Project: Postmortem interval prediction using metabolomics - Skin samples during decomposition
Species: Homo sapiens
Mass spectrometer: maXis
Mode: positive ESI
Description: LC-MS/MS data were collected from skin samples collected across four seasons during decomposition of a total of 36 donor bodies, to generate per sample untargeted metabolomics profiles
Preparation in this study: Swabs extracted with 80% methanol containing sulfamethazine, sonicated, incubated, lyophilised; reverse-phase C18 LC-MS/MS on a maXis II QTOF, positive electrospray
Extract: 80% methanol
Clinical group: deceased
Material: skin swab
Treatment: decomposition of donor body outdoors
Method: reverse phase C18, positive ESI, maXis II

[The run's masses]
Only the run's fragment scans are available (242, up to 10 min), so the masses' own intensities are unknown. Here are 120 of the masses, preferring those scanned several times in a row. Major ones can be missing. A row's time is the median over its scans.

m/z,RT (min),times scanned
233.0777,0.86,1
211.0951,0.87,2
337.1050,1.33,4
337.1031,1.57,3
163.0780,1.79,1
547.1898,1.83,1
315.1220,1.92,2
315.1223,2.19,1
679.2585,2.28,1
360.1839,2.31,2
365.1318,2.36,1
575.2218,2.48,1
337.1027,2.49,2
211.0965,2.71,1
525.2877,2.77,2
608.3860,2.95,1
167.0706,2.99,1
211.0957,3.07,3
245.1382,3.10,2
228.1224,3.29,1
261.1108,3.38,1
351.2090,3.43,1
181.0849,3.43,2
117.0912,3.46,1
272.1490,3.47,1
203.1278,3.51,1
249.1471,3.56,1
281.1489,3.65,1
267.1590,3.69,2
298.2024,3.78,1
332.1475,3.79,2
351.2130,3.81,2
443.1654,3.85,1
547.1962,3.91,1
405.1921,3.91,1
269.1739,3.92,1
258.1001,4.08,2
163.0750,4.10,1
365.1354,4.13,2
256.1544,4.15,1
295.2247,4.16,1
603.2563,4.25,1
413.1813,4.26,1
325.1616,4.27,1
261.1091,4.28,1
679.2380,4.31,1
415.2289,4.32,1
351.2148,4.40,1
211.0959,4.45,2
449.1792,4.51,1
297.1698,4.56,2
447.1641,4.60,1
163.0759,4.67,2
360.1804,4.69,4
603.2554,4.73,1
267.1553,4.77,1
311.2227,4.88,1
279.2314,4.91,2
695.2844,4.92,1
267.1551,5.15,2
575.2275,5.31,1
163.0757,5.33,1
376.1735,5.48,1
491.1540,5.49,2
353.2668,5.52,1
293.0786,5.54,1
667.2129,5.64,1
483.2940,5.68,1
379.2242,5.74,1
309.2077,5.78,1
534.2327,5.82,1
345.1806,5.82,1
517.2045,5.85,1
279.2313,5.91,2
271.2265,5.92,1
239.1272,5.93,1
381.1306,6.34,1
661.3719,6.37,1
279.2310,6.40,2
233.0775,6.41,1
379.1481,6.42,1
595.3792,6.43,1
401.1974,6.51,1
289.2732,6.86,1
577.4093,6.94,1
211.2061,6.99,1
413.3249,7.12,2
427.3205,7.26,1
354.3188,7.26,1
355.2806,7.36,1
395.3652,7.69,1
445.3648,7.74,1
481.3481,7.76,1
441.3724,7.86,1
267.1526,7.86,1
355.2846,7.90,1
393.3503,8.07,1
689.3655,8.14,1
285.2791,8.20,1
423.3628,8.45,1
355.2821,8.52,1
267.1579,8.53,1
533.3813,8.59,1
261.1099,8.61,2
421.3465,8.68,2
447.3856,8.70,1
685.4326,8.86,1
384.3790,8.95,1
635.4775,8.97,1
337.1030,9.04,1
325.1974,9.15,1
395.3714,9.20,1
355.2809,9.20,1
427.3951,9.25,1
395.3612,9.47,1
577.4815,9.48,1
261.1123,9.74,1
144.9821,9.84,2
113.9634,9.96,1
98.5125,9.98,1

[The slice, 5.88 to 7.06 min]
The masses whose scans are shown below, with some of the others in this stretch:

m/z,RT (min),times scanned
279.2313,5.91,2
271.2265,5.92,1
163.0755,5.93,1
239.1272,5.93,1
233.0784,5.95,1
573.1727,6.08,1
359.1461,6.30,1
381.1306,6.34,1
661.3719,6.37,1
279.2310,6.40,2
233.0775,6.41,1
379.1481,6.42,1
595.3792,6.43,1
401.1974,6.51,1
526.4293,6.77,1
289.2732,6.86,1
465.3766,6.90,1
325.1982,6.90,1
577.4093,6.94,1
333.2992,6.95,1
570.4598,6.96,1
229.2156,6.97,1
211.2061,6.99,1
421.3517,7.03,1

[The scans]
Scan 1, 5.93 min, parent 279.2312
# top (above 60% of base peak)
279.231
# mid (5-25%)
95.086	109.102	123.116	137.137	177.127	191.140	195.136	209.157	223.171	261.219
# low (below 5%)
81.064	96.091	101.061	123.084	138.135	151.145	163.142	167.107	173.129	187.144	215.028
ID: Best ion formula, uncertain: C18H31O2+. This scan alone may not settle the call.
Annotated peaks:
  279.231 C18H31O2+ (precursor)
  261.219 C18H29O+ (H2O lost)
  223.171 C14H23O2+ (C4H8 lost)
  177.127 C12H17O+
  167.107 C10H15O2+
  123.116 C9H15+
  109.102 C8H13+
  101.061 C5H9O2+
  95.086 C7H11+

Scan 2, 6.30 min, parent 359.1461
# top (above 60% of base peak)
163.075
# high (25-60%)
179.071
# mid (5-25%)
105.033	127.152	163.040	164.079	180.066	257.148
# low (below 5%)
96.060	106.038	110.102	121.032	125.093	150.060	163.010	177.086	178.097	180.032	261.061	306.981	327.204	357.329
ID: Ion C20H23O6+, likely [M+H]+ of C20H22O6; structure open. This scan alone may not settle the call.
Annotated peaks:
  179.071 C10H11O3+
  163.075 C10H11O2+
  163.040 C9H7O3+
  105.033 C7H5O+

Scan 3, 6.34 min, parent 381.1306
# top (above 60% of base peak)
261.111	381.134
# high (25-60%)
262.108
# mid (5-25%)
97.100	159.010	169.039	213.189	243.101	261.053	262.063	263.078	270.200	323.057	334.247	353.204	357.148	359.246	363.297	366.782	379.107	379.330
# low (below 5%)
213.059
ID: Comes out with scan 2, and together they fit one molecule, C20H22O6, as [M+H]+ there and [M+Na]+ here. That would make the ion C20H22NaO6+.
Annotated peaks:
  381.134 C20H22NaO6+ (precursor)
  97.100 C7H13+

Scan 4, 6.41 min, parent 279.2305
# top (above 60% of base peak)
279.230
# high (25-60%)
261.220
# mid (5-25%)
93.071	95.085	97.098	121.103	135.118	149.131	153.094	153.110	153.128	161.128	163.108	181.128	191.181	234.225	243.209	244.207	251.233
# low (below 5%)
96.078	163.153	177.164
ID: The ion is C18H31O2+.

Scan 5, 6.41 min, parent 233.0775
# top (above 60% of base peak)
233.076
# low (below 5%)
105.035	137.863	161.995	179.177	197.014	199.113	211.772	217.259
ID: The ion is C11H14NaO4+. Another ion of the same compound would help confirm this.

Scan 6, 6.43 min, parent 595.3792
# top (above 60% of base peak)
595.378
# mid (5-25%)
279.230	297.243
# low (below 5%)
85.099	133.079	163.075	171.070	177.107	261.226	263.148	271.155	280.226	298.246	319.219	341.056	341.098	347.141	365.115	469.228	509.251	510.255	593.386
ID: Best ion formula, uncertain: C31H56NaO9+. Another ion of the same compound would help confirm this.

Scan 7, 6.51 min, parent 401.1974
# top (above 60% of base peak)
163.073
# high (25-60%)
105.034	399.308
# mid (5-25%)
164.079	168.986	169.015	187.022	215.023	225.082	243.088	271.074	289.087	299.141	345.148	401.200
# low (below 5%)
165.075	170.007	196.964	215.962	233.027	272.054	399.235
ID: Best ion formula, uncertain: C23H29O6+. This scan alone may not settle the call. Much of the strong signal is not assigned to this ion.

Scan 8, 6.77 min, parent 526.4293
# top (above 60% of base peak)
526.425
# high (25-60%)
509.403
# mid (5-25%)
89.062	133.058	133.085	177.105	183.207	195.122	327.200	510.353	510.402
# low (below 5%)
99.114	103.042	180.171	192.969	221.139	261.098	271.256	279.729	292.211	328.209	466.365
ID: Best ion formula, uncertain: C27H60NO8+. This scan alone may not settle the call.
Annotated peaks:
  510.402 C26H56NO8+ (CH4 lost)
  509.403 C27H57O8+ (NH3 lost)
  327.200 C14H31O8+
  195.122 C8H19O5+

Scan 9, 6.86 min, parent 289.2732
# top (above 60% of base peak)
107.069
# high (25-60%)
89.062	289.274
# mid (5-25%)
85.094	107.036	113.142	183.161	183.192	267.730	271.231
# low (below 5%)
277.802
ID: The ion is C17H37O3+. This scan alone may not settle the call.

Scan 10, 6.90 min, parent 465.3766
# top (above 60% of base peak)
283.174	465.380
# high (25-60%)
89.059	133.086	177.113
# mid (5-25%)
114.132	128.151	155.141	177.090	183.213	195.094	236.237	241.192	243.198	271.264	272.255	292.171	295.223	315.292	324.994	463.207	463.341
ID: Best ion formula, uncertain: C25H53O7+.
Annotated peaks:
  465.380 C25H53O7+ (precursor)
  315.292 C19H39O3+
  283.174 C12H27O7+
  271.264 C17H35O2+
  177.090 C11H13O2+
  155.141 C10H19O+
Structure candidates for C25H52O7 [M+H]+, most likely first:
  CCCCCCCCCCCCCOCCOCCOCCOCCOCCOCCO, p=0.38
  CCCCCCCCC(CCCC)OCCOCCOCCOCCOCCOCCO, p=0.04
  CC(C)CCCCCCCCCCOCCOCCOCCOCCOCCOCCO, p=0.04
  CCCCCCCC(CCCCC)OCCOCCOCCOCCOCCOCCO, p=0.03
  not listed, p=0.51

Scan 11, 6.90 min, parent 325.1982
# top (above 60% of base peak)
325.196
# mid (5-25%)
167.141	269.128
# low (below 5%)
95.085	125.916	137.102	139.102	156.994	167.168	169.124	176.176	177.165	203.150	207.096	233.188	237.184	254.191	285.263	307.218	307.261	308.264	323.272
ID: Best ion formula, uncertain: C16H30NaO5+. Another ion of the same compound would help confirm this.

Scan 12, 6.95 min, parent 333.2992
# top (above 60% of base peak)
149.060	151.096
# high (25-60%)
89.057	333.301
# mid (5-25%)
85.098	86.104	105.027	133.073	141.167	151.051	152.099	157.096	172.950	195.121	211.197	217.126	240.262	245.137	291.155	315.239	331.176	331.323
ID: Tentatively 2-[2-(2-tridecoxyethoxy)ethoxy]ethanol, CCCCCCCCCCCCCOCCOCCOCCO or a related isomer (C19H40O4, [M+H]+).

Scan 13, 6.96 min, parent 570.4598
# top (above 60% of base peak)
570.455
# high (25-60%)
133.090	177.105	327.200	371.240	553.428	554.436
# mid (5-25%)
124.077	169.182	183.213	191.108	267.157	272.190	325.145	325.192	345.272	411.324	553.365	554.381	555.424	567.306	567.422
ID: Best ion formula, uncertain: C29H64NO9+. This scan alone may not settle the call.

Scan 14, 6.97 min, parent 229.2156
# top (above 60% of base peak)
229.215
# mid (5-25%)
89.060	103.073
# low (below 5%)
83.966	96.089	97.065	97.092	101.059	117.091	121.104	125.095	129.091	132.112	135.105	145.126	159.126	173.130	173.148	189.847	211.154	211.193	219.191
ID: Best ion formula, uncertain: C14H29O2+.

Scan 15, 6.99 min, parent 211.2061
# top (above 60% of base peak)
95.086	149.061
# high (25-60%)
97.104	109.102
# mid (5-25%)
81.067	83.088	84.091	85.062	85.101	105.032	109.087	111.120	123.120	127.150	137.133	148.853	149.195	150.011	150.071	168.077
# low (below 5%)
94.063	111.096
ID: The ion is C14H27O+. This scan alone may not settle the call. Much of the strong signal is not assigned to this ion.

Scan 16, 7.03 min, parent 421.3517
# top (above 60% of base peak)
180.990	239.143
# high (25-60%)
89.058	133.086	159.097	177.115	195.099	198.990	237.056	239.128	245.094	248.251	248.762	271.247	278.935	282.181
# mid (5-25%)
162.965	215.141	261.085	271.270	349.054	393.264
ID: Best ion formula, uncertain: C23H49O6+. This scan alone may not settle the call. Much of the strong signal is not assigned to this ion.

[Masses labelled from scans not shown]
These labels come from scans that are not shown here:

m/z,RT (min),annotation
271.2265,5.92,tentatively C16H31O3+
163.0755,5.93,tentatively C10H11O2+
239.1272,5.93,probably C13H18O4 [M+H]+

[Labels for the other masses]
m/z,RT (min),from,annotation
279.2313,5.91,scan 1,tentatively C18H31O2+
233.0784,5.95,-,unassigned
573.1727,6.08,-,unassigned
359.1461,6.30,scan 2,probably C20H22O6 [M+H]+
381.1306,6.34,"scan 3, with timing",probably [M+Na]+ of the molecule that gives 359.1461 (C20H22O6)
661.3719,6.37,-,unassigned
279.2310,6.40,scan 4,probably C18H31O2+
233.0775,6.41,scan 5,probably C11H14NaO4+
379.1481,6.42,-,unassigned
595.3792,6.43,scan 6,tentatively C31H56NaO9+
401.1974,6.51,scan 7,tentatively C23H29O6+ (the spectrum may be mixed)
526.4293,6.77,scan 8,tentatively C27H60NO8+
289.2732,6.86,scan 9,probably C17H37O3+
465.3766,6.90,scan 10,tentatively C25H53O7+
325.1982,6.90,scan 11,tentatively C16H30NaO5+
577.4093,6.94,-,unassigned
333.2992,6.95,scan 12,"tentatively 2-[2-(2-tridecoxyethoxy)ethoxy]ethanol or an isomer, C19H40O4 [M+H]+, usually a lab contaminant"
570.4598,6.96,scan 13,tentatively C29H64NO9+
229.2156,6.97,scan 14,tentatively C14H29O2+
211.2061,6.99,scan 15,probably C14H27O+ (the spectrum may be mixed)
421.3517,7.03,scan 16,tentatively C23H49O6+ (the spectrum may be mixed)

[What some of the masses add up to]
- At 6.30 min, 2 masses probably come from one molecule, C20H22O6: 359.1461 [M+H]+ and 381.1306 [M+Na]+.